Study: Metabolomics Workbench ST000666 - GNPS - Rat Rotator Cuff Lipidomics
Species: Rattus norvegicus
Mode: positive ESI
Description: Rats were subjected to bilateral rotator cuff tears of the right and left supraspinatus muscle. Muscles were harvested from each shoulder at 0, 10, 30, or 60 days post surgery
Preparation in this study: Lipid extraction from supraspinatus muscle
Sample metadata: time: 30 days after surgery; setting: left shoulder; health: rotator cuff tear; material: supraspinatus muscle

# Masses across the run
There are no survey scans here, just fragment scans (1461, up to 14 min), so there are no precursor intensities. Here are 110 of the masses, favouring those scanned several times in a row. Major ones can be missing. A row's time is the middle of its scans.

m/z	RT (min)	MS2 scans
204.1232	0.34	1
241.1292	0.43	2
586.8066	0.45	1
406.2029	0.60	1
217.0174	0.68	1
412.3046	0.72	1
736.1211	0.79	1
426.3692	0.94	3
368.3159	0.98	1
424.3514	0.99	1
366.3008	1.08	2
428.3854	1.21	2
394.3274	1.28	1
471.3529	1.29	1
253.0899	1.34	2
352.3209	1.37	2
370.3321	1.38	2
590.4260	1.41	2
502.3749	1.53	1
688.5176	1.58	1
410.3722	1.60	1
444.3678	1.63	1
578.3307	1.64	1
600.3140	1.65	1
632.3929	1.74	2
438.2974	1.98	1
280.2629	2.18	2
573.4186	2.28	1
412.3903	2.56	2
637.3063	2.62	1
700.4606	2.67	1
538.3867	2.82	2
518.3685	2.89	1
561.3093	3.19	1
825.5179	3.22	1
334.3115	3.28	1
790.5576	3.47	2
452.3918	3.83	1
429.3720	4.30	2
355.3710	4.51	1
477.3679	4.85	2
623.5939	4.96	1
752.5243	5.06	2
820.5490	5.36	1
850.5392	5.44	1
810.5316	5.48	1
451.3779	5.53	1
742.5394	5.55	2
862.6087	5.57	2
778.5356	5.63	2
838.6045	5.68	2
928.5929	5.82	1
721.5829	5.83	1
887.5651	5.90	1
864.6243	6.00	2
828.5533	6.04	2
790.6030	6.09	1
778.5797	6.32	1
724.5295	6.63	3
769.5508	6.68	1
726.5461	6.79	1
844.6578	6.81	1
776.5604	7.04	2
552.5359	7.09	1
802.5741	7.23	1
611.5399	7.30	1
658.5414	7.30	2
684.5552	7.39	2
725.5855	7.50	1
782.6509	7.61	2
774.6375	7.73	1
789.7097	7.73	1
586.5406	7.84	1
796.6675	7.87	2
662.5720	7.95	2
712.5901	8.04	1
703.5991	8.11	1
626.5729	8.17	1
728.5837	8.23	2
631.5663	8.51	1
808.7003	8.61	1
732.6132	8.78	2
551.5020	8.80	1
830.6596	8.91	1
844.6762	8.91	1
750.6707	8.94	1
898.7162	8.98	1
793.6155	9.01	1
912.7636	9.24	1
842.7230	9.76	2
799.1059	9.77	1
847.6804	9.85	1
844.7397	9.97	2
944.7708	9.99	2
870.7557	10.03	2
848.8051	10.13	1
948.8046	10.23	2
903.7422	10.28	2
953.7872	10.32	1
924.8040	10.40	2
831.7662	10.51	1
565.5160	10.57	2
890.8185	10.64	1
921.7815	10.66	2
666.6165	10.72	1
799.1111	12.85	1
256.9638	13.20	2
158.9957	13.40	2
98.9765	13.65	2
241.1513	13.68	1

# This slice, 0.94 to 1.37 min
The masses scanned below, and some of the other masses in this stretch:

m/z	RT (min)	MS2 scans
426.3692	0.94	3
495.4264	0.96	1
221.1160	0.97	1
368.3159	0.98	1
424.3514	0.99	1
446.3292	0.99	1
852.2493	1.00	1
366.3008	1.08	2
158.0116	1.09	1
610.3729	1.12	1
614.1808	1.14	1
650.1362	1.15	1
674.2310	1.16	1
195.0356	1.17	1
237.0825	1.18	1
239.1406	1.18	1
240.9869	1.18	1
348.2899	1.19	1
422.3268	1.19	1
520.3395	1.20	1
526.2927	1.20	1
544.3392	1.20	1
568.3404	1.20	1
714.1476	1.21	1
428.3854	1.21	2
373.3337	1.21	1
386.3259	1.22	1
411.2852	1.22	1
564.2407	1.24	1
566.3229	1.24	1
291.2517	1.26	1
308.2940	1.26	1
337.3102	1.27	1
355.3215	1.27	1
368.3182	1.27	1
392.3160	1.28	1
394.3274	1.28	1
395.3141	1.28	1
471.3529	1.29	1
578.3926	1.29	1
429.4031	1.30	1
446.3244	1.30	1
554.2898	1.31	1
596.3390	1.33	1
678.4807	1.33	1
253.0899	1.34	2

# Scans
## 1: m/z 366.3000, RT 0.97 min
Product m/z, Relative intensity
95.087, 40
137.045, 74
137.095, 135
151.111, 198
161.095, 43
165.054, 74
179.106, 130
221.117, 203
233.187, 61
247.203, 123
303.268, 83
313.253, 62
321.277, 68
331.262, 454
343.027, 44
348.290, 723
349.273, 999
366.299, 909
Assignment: Ion formula C22H40NO3+; adduct and structure open. A better scan would help confirm this. Estimated probability 0.93.
Peak assignments:
  366.299: precursor
  349.273: C22H37O3+ (NH3 lost)
  348.290: C22H38NO2+ (H2O lost)
  313.253: C22H33O+ (2 H2O + NH3 lost)
  303.268: C21H35O+ (CH5NO2 lost)
  165.054: C9H9O3+
Ranked candidates for C22H36O3 [M+NH4]+:
  Anacardic acid, CCCCCCCCCCCCCCCc1cccc(O)c1C(=O)O (0.18)
  none of these (0.82)

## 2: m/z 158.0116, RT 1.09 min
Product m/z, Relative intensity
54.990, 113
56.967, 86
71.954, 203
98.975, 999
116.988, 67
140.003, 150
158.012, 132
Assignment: Likely inorganic or metal-containing ion. Estimated probability 0.80.

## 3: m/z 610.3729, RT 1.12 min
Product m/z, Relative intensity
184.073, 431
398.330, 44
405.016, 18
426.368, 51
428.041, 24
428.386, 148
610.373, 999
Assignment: Probably PC 21:1;O2, C29H56NO10P, as [M+H]+. Estimated probability 0.72.
Peak assignments:
  610.373: precursor
  184.073: C5H15NO4P+

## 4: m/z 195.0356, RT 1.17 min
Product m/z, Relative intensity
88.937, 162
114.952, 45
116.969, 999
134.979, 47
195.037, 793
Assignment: Likely inorganic or metal-containing ion. Estimated probability 0.80.

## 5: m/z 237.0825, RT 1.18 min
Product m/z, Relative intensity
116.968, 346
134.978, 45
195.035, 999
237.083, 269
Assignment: Likely inorganic or metal-containing ion. Estimated probability 0.93.

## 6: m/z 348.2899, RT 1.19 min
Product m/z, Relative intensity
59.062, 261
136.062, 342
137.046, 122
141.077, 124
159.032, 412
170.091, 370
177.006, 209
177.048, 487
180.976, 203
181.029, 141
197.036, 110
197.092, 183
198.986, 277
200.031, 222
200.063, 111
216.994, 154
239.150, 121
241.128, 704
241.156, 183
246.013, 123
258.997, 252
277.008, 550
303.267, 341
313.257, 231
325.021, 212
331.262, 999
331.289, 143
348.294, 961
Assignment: Small ions: 141.077 C5H9N4O+.

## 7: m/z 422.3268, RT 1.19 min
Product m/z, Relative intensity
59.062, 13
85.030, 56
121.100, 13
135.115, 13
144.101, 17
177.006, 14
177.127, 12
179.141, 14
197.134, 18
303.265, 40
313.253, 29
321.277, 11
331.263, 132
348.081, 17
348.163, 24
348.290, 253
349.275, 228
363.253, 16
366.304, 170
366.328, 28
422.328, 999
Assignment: Ion formula probably C25H44NO4+. Estimated probability 0.76.
Peak assignments:
  422.328: precursor
  363.253: C22H35O4+ (C3H9N lost)
  349.275: C22H37O3+ (C3H7NO lost)
  348.290: C22H38NO2+ (C3H6O2 lost)
  331.263: C22H35O2+ (C3H9NO2 lost)
  313.253: C22H33O+
  197.134: C15H17+
  177.127: C12H17O+
  144.101: C7H14NO2+
  121.100: C9H13+

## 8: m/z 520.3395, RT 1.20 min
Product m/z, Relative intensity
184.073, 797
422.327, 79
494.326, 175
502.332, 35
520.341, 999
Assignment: C26H51NO7P+; most likely C26H50NO7P as [M+H]+. No structure assigned. Estimated probability 0.81.
Peak assignments:
  520.341: precursor
  502.332: C26H49NO6P+ (H2O lost)
  494.326: C24H49NO7P+ (C2H2 lost)
  422.327: C25H44NO4+
  184.073: C5H15NO4P+

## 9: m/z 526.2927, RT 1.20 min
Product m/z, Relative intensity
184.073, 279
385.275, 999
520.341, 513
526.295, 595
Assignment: Ion formula C27H45NO7P+; adduct and structure open. Estimated probability 1.00.
Peak assignments:
  526.295: precursor
  385.275: C25H37O3+ (C2H8NO4P lost)
  184.073: C5H15NO4P+

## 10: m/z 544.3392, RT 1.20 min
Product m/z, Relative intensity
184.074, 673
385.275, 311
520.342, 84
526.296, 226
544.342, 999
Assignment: Tentatively the lipid LPC 20:4 (C28H50NO7P, [M+H]+). Estimated probability 0.64.
Peak assignments:
  544.342: precursor
  385.275: C25H37O3+
  184.074: C5H15NO4P+

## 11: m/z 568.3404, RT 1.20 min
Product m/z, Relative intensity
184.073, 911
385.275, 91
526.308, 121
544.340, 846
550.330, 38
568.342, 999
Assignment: Tentatively the lipid LPC 22:6 (C30H50NO7P, [M+H]+). Estimated probability 0.51.
Peak assignments:
  568.342: precursor
  550.330: C30H49NO6P+ (H2O lost)
  526.308: C28H47O7P+•
  385.275: C25H37O3+ (C5H14NO4P lost)
  184.073: C5H15NO4P+

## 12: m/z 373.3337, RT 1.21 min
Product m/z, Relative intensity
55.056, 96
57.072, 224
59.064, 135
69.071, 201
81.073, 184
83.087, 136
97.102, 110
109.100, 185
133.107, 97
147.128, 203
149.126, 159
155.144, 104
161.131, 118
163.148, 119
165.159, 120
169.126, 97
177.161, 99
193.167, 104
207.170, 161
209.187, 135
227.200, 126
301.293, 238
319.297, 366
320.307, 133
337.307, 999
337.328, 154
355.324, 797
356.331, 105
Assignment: Ion formula probably C22H45O4+. A better scan would help confirm this.

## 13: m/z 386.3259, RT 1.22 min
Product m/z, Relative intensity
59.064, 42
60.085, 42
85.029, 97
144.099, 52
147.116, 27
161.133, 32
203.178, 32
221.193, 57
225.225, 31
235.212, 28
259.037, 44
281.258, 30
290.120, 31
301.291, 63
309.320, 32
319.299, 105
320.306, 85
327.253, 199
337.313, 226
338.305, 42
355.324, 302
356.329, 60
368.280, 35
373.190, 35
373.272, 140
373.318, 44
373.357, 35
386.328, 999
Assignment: Ion formula probably C22H44NO4+.

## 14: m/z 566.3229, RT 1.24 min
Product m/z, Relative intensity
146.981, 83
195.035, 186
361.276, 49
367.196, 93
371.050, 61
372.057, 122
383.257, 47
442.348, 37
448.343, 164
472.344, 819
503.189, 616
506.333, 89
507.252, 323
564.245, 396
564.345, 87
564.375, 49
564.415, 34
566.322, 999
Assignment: Elutes with scan 10, and the two masses fit one molecule, C28H50NO7P, as [M+H]+ there and [M+Na]+ here. The ion is then C28H50NNaO7P+.

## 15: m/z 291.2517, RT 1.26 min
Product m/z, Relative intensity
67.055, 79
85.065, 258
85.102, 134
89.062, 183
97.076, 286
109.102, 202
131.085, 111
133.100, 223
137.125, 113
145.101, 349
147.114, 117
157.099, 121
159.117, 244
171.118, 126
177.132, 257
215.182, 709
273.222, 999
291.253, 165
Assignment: Small ions: 97.076 C5H9N2+, 85.102 C6H13+.

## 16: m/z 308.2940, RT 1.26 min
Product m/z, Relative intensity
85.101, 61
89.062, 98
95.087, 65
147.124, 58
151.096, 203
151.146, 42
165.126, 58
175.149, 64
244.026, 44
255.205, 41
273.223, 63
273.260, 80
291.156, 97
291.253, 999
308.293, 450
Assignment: Ion formula probably C20H38NO+. The call may need more than this one scan.

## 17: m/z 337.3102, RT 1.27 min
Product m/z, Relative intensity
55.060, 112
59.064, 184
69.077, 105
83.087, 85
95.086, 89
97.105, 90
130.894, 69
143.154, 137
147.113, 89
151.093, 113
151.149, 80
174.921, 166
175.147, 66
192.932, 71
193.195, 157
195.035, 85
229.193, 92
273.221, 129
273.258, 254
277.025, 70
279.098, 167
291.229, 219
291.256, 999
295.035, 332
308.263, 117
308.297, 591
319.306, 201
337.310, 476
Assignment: Ion formula probably C22H41O2+. Much of the strong signal is not assigned to this ion.

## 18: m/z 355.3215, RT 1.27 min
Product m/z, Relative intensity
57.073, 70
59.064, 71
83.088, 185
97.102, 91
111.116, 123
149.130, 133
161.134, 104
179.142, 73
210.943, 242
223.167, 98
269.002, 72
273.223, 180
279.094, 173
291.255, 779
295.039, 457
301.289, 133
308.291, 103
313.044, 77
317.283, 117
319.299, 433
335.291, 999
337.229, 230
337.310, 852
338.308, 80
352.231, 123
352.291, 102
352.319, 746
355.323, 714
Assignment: Ion formula probably C22H43O3+. Much of the strong signal is not assigned to this ion.

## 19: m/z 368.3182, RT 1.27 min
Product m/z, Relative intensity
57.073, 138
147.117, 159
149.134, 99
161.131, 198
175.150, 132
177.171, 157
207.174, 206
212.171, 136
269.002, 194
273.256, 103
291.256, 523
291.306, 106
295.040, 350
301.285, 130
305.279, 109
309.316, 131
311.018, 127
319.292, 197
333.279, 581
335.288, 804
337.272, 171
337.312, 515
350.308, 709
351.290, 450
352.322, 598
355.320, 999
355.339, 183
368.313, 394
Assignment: Losses from the precursor: NH3 to 351.290, H2O to 350.308. Small ions: 147.117 C11H15+.

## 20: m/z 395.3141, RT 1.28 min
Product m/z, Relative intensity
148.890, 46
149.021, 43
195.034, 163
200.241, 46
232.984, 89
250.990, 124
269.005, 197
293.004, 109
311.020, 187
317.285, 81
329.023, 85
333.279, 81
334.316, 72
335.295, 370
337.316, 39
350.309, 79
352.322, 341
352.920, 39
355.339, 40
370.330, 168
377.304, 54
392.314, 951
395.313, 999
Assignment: Ion formula probably C22H44NaO4+. Another ion of the same compound would help confirm this. Much of the strong signal is not assigned to this ion.

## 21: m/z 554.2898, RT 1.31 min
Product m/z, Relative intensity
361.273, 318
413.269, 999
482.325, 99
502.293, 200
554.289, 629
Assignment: Losses from the precursor: C2H8NO4P to 413.269. Formula candidates: C27H44N3O7S+, score 0.20.

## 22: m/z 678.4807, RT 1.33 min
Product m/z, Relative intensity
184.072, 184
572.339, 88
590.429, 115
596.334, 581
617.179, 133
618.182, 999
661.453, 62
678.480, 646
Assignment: Ion formula probably C35H68NO11+. Much of the strong signal is not assigned to this ion.

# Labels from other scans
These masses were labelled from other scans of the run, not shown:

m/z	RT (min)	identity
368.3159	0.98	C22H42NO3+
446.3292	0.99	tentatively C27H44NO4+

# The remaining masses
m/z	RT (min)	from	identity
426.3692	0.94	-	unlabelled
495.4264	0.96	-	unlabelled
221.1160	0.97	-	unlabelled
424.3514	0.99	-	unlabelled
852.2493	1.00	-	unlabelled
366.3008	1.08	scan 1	probably C22H40NO3+
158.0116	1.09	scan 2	probably an inorganic or metal-containing ion
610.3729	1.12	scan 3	likely PC 21:1;O2, C29H56NO10P [M+H]+
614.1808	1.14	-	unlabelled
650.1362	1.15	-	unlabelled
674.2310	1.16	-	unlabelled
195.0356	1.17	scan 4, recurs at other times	probably an inorganic or metal-containing ion (perhaps background, or a peak's tail)
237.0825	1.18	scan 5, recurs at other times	probably an inorganic or metal-containing ion (perhaps background, or a peak's tail)
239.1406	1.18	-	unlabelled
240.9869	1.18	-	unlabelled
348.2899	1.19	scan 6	unlabelled
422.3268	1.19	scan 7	tentatively C25H44NO4+
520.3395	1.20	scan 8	probably C26H50NO7P [M+H]+
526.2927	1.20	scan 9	C27H45NO7P+
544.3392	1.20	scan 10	tentatively LPC 20:4, C28H50NO7P [M+H]+
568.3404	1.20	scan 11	tentatively LPC 22:6, C30H50NO7P [M+H]+
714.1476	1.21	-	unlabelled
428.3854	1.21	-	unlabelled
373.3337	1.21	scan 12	tentatively C22H45O4+
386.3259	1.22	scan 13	tentatively C22H44NO4+
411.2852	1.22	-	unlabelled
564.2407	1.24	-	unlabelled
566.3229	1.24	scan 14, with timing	probably [M+Na]+ of the molecule that gives 544.3392 (tentatively LPC 20:4)
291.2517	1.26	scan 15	unlabelled
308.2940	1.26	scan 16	tentatively C20H38NO+
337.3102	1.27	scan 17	tentatively C22H41O2+ (the spectrum may be mixed)
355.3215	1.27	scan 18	tentatively C22H43O3+ (the spectrum may be mixed)
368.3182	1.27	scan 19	unlabelled
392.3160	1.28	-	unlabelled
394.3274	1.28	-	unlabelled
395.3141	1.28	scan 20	tentatively C22H44NaO4+ (the spectrum may be mixed)
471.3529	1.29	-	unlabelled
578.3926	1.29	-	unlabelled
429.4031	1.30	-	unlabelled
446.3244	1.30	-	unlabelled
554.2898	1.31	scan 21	unlabelled
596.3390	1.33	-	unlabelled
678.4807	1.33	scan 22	tentatively C35H68NO11+ (the spectrum may be mixed)
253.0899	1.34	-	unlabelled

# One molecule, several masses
- At 1.20 min, 2 masses probably come from one molecule, tentatively LPC 20:4 (C28H50NO7P): 544.3392 [M+H]+ and 566.3229 [M+Na]+.